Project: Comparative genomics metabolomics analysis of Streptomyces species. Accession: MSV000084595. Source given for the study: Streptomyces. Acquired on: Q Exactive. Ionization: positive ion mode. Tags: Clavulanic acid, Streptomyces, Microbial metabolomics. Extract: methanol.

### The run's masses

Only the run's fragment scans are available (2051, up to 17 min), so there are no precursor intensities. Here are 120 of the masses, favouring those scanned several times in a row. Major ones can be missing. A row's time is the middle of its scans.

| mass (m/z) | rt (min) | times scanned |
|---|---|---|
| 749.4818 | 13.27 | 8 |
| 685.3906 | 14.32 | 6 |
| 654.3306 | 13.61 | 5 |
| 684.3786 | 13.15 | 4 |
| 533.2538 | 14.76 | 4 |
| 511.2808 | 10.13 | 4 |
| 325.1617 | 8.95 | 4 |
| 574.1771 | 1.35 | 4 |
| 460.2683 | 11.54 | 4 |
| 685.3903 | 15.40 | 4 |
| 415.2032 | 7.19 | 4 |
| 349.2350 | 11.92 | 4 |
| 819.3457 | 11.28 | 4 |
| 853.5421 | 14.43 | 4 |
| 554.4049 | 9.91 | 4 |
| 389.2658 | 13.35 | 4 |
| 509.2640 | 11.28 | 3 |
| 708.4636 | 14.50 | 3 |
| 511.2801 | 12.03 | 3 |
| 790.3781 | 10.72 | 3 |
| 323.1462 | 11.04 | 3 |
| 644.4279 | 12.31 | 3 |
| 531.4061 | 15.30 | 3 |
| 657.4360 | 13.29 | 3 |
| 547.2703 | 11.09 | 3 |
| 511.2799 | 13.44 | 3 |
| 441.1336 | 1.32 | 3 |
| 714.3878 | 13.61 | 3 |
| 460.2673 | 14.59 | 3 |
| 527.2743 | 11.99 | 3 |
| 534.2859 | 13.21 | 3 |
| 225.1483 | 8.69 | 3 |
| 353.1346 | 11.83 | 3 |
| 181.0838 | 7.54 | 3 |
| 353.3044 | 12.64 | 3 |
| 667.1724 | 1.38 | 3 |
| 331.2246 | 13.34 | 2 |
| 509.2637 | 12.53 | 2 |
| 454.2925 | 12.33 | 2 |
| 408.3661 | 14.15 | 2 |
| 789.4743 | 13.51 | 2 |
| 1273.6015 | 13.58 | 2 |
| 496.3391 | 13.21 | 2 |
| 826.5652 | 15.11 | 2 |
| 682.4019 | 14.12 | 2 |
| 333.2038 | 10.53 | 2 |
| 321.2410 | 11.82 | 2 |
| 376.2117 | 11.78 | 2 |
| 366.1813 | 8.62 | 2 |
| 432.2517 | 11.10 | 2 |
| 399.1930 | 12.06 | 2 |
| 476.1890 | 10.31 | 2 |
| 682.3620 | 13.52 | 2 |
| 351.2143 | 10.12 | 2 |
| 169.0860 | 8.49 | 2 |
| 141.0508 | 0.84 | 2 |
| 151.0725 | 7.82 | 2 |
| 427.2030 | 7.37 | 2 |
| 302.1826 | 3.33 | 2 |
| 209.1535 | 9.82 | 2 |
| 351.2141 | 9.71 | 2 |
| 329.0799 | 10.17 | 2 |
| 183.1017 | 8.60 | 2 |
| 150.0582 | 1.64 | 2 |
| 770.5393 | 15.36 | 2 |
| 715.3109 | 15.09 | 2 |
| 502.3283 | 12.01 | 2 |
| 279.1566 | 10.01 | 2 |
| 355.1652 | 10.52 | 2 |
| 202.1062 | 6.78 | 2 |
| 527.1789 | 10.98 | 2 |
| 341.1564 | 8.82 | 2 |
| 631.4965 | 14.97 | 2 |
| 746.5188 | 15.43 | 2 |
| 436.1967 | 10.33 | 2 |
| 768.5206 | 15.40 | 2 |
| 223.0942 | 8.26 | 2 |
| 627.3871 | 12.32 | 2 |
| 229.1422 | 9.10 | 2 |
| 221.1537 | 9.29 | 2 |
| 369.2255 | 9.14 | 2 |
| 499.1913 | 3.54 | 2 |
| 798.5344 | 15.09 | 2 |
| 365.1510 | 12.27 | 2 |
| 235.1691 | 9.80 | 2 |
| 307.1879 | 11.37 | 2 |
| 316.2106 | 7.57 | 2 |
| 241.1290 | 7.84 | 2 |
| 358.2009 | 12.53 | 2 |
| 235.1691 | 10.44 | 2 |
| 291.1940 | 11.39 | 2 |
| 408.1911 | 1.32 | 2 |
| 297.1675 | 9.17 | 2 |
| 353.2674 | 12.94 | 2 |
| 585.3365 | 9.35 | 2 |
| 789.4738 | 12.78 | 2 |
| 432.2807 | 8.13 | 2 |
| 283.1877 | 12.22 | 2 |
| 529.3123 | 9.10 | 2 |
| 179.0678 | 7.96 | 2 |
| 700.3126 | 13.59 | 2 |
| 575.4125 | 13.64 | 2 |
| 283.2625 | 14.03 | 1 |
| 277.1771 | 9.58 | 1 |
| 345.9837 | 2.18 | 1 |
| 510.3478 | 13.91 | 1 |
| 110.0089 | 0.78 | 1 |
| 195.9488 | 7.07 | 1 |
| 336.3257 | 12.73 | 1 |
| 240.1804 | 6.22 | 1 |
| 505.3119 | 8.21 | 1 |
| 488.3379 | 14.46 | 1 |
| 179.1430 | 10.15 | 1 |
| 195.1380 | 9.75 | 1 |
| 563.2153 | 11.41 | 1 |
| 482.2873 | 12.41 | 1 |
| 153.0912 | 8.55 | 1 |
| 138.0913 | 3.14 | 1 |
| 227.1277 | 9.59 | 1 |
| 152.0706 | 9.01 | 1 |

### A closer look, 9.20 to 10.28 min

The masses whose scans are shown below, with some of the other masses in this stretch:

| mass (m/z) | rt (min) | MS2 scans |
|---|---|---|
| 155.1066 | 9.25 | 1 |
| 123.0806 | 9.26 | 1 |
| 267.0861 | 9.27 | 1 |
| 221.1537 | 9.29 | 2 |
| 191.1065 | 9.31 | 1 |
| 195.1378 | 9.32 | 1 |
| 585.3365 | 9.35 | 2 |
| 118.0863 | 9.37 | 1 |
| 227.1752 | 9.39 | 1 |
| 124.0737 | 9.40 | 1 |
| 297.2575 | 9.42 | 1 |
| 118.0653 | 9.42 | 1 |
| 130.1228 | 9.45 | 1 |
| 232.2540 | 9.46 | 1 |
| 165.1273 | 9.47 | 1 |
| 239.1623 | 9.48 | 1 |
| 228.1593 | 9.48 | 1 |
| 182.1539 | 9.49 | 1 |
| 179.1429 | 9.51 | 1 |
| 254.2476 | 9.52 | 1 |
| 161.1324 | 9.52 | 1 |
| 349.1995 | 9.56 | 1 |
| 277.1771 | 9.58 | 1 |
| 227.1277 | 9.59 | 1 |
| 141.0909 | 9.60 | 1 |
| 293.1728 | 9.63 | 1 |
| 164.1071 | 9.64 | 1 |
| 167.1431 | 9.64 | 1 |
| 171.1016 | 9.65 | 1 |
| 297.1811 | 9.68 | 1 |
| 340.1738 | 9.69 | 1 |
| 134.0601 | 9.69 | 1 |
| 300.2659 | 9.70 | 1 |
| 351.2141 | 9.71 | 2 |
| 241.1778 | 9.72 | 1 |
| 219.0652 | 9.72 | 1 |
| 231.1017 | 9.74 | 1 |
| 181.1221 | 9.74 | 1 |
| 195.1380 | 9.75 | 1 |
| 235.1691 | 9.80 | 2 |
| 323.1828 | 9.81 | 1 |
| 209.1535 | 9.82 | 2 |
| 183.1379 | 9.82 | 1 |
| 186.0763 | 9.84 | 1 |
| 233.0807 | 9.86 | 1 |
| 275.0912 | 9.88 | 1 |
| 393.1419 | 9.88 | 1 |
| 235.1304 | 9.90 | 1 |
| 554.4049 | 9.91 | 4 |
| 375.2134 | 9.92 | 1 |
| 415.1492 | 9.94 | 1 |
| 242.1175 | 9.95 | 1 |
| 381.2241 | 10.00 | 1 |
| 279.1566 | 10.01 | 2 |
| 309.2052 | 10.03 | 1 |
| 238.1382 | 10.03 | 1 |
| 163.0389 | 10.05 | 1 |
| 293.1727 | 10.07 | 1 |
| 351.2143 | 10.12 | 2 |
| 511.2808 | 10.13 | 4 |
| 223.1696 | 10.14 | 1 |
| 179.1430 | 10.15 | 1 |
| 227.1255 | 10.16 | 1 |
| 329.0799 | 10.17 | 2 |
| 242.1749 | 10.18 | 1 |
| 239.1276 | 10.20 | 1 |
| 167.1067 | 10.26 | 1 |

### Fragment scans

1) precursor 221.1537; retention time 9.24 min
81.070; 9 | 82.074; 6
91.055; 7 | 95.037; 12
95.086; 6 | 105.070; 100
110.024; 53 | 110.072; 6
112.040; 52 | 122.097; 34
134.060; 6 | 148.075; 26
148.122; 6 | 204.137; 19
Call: Likely formula C14H20O2 ([M+H]+, ion C14H21O2+). Much of the strong signal is not assigned to this ion.

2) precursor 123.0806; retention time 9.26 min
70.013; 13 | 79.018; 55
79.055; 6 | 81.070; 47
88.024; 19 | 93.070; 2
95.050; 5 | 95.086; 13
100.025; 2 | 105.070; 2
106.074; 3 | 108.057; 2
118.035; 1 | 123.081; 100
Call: Likely formula C8H10O ([M+H]+, ion C8H11O+). Estimated probability 1.00.
Structure candidates for C8H10O [M+H]+, most likely first: 3% 4-Ethylphenol, CCc1ccc(O)cc1 | 3% 1-Phenylethanol, CC(O)c1ccccc1 | 3% 2-Methylbenzyl alcohol, Cc1ccccc1CO | 3% 2,6-Xylenol, Cc1cccc(C)c1O | 88% something else

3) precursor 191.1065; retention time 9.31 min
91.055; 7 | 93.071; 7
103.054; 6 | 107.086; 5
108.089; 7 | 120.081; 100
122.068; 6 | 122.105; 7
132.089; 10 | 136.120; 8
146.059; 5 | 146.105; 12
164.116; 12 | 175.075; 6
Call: Small ions: 120.081 C8H10N+, 103.054 C8H7+, 93.071 C7H9+, 91.055 C7H7+. No formula scored well. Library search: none.

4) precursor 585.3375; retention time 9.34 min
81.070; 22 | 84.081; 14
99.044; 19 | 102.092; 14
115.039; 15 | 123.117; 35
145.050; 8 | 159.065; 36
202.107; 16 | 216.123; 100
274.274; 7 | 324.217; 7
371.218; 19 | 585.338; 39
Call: Ion formula probably C29H49N2O10+. Estimated probability 0.58.

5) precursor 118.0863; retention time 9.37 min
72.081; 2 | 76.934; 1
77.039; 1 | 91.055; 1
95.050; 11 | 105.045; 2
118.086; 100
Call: Precursor loses CH2O2 to 72.081. Ion formula probably C5H12NO2+. May be an in-source fragment.

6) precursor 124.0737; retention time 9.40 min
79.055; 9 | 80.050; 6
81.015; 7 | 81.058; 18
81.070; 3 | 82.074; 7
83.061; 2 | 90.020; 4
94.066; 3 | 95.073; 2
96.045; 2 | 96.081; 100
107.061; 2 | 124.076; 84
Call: Small ions: 80.050 C5H6N+. No formula scored well. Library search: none.

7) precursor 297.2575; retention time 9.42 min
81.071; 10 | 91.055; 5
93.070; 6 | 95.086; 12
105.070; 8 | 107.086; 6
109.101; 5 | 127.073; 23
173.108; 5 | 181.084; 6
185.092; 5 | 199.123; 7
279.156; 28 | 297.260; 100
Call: Small ions: 107.086 C8H11+, 105.070 C8H9+, 95.086 C7H11+, 93.070 C7H9+, 81.071 C6H9+. No formula scored well. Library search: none.

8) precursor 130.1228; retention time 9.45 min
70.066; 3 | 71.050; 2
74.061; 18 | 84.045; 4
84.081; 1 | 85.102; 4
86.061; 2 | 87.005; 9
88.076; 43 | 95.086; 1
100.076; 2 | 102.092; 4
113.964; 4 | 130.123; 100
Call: Precursor loses C3H6 to 88.076, C4H8 to 74.061. Tentatively Heptanamide, CCCCCCC(N)=O (C7H15NO, [M+H]+). Estimated probability 0.61. Class: Fatty Acyls.
Structure candidates for C7H15NO [M+H]+, most likely first: 61% Heptanamide, CCCCCCC(N)=O | 39% something else

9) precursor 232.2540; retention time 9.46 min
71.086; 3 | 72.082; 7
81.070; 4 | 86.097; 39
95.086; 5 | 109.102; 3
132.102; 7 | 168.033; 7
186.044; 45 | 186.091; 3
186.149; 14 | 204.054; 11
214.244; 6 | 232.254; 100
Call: Precursor loses H2O to 214.244. No formula scored well. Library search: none.

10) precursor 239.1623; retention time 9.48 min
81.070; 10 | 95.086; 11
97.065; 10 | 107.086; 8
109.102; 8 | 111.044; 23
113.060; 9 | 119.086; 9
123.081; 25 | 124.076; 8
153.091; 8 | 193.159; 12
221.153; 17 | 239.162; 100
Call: Precursor loses H2O to 221.153. No formula scored well. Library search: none.

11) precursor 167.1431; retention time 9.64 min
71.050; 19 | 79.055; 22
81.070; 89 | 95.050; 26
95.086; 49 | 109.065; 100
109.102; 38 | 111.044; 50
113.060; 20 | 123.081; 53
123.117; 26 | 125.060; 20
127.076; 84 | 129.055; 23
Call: Likely formula C11H18O ([M+H]+, ion C11H19O+). Estimated probability 0.80.

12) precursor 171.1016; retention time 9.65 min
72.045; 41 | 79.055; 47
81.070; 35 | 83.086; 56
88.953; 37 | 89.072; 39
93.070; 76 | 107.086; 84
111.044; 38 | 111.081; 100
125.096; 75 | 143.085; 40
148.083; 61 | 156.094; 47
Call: Precursor loses CH2O2 to 125.096, C2H4O2 to 111.081, CH2O2 + H2O to 107.086. Small ions: 125.096 C8H13O+, 111.081 C7H11O+, 107.086 C8H11+, 93.070 C7H9+, 83.086 C6H11+. No formula scored well. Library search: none.

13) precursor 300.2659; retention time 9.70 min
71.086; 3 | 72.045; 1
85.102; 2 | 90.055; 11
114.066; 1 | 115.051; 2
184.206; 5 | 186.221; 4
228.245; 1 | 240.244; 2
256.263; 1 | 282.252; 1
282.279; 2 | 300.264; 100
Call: Small ions: 115.051 C4H7N2O2+, 90.055 C3H8NO2+, 85.102 C6H13+, 72.045 C3H6NO+, 71.086 C5H11+. No formula scored well. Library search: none.

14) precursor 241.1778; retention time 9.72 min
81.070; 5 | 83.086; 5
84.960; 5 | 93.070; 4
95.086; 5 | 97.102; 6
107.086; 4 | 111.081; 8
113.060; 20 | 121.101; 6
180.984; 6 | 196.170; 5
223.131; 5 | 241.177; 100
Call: No formula scored well. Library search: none.

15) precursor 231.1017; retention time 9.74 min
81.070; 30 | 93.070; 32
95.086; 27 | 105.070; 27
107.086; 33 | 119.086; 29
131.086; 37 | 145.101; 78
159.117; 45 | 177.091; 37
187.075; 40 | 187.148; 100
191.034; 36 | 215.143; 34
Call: Precursor loses C3H2O3 to 145.101. Ion formula probably C14H15O3+. Estimated probability 0.78.

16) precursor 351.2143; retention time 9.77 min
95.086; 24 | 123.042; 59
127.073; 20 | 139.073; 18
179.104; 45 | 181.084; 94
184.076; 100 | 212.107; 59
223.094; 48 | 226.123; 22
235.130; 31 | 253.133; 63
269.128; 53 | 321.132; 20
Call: Small ions: 95.086 C7H11+. No formula scored well. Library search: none.

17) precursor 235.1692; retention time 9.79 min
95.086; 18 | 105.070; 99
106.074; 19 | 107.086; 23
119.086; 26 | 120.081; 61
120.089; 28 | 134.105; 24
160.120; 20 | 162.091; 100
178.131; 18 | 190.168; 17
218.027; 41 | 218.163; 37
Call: Small ions: 119.086 C9H11+, 107.086 C8H11+, 105.070 C8H9+, 95.086 C7H11+. No formula scored well. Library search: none.

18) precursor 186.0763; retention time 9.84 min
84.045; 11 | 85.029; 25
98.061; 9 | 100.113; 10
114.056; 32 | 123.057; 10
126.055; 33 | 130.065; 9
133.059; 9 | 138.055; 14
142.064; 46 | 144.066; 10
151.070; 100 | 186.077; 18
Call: Precursor loses C2H2O to 144.066, C2H4O2 to 126.055. Ion formula probably C8H12NO4+.

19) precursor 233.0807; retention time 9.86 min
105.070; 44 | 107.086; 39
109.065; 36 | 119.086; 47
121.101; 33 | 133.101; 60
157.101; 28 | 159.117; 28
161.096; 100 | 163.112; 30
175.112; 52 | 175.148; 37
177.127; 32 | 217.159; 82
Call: Ion formula probably C13H13O4+. Estimated probability 0.86.

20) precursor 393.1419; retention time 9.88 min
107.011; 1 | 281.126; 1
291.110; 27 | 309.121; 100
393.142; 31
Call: Likely formula C20H22N2O5 ([M+Na]+, ion C20H22N2NaO5+). Estimated probability 0.70. Class: Isoindoles and derivatives.
Structure candidates for C20H22N2O5 [M+Na]+, most likely first: 46% Speradine D, CC(=O)CC(=O)N1C(=O)C2C(Cc3cccc4c3C2(O)C(=O)N4C)C1(C)C | 54% something else

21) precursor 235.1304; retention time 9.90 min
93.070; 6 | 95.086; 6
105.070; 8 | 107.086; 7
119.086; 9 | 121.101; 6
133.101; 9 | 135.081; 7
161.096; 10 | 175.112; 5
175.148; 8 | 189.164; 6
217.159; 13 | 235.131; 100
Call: Composition C12H20NaO3+; not identified further. This ion alone may not settle the call. Estimated probability 0.98.

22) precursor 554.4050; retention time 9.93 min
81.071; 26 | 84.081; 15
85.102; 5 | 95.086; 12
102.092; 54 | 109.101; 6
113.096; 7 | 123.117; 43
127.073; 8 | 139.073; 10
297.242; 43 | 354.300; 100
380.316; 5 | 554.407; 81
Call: Small ions: 123.117 C9H15+, 102.092 C5H12NO+, 95.086 C7H11+, 84.081 C5H10N+, 81.071 C6H9+. No formula scored well. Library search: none.

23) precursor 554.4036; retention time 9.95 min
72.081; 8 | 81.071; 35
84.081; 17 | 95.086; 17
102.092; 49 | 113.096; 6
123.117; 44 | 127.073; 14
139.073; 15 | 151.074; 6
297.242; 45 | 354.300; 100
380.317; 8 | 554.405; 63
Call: Small ions: 123.117 C9H15+, 102.092 C5H12NO+, 95.086 C7H11+, 84.081 C5H10N+, 81.071 C6H9+. No formula scored well. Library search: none.

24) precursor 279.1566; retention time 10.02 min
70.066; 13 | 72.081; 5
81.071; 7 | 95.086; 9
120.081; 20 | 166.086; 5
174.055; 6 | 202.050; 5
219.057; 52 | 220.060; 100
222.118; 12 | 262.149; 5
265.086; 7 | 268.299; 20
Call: Small ions: 120.081 C8H10N+, 95.086 C7H11+, 81.071 C6H9+, 72.081 C4H10N+, 70.066 C4H8N+. No formula scored well. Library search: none.

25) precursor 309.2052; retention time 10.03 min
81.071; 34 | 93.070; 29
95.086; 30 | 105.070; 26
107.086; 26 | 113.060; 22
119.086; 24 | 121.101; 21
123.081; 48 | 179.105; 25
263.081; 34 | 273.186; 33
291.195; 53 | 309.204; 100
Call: Precursor loses H2O to 291.195, 2 H2O to 273.186. Small ions: 123.081 C8H11O+, 105.070 C8H9+, 95.086 C7H11+, 93.070 C7H9+, 81.071 C6H9+. No formula scored well. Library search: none.

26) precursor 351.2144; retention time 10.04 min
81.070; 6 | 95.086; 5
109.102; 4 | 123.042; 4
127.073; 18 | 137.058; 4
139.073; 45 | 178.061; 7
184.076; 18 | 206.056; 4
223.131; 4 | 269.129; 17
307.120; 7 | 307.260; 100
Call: Ion formula probably C18H32NaO5+. A better scan would help confirm this. Much of the strong signal is not assigned to this ion.

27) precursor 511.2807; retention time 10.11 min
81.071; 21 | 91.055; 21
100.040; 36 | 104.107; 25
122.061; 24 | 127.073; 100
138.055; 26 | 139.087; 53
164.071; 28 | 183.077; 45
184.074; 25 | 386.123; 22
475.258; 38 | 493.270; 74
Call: Likely formula C29H38N2O6 ([M+H]+, ion C29H39N2O6+). Estimated probability 0.93.

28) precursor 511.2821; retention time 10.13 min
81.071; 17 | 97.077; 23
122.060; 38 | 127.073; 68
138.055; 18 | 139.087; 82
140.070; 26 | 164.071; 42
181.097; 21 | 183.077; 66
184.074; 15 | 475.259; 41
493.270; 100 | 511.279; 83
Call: Likely formula C29H38N2O6 ([M+H]+, ion C29H39N2O6+). Estimated probability 0.97.

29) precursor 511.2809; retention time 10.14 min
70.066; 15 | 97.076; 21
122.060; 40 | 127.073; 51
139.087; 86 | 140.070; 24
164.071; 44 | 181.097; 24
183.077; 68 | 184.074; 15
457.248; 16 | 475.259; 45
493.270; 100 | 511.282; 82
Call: Composition C29H39N2O6+; not identified further. Estimated probability 1.00.

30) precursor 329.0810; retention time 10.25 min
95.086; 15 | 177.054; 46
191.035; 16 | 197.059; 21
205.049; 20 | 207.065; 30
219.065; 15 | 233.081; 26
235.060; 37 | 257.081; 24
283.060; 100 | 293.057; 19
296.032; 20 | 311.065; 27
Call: Small ions: 95.086 C7H11+. No formula scored well. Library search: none.

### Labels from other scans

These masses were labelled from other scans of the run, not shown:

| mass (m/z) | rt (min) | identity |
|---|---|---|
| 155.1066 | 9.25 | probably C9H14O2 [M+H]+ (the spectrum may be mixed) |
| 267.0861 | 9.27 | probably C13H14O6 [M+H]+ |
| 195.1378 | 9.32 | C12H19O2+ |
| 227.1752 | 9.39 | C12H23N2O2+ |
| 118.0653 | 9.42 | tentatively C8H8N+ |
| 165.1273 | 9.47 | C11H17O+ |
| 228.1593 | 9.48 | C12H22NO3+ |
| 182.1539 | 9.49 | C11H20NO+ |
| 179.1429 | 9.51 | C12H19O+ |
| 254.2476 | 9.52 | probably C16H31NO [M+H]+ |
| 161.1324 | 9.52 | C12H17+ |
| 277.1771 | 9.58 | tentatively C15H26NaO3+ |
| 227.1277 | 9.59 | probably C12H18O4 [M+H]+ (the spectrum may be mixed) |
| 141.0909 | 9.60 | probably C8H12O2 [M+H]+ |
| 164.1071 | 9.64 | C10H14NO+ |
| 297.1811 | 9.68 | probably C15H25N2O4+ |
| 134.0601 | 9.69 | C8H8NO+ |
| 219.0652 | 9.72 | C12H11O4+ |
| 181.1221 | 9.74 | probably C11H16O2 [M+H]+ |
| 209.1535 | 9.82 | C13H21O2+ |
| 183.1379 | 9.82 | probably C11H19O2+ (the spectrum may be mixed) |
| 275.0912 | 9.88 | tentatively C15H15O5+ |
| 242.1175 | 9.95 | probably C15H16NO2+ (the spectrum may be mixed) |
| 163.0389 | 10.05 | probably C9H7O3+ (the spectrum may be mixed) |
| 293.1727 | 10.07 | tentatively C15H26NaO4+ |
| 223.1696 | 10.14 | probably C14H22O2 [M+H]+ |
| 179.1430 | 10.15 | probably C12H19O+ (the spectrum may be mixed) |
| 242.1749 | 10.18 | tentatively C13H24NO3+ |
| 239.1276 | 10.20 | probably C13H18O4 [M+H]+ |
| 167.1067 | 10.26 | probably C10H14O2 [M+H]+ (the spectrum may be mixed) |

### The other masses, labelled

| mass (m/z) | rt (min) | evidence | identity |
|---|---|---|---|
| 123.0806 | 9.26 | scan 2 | probably C8H10O [M+H]+ |
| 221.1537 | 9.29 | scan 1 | probably C14H20O2 [M+H]+ (the spectrum may be mixed) |
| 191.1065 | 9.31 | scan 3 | unknown |
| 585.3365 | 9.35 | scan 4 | tentatively C29H49N2O10+ |
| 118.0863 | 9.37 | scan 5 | tentatively C5H12NO2+ |
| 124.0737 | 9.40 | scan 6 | unknown |
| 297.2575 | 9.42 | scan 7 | unknown |
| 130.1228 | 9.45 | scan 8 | tentatively Heptanamide, C7H15NO [M+H]+ |
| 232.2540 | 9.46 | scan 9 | unknown |
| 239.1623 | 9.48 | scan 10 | unknown |
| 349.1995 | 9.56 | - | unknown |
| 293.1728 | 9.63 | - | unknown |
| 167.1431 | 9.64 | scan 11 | probably C11H18O [M+H]+ |
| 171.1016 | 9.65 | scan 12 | unknown |
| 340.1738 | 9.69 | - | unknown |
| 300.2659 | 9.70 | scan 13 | unknown |
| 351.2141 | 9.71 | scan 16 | unknown |
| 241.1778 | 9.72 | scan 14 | unknown |
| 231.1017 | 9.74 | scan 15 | tentatively C14H15O3+ |
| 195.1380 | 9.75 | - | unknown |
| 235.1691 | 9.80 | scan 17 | unknown |
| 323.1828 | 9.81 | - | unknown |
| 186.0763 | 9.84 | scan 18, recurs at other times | tentatively C8H12NO4+ (perhaps background, or a peak's tail) |
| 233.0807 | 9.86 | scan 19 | tentatively C13H13O4+ |
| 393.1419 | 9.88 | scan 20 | probably C20H22N2O5 [M+Na]+ |
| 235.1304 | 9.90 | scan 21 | probably C12H20NaO3+ |
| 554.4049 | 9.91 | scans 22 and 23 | unknown |
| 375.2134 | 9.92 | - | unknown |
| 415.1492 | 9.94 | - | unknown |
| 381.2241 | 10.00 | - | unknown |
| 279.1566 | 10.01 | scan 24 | unknown |
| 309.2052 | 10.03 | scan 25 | unknown |
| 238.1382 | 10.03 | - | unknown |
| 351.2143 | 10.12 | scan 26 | tentatively C18H32NaO5+ (the spectrum may be mixed) |
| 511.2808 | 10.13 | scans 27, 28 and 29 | probably C29H38N2O6 [M+H]+ |
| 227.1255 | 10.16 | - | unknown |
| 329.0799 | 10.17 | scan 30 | unknown |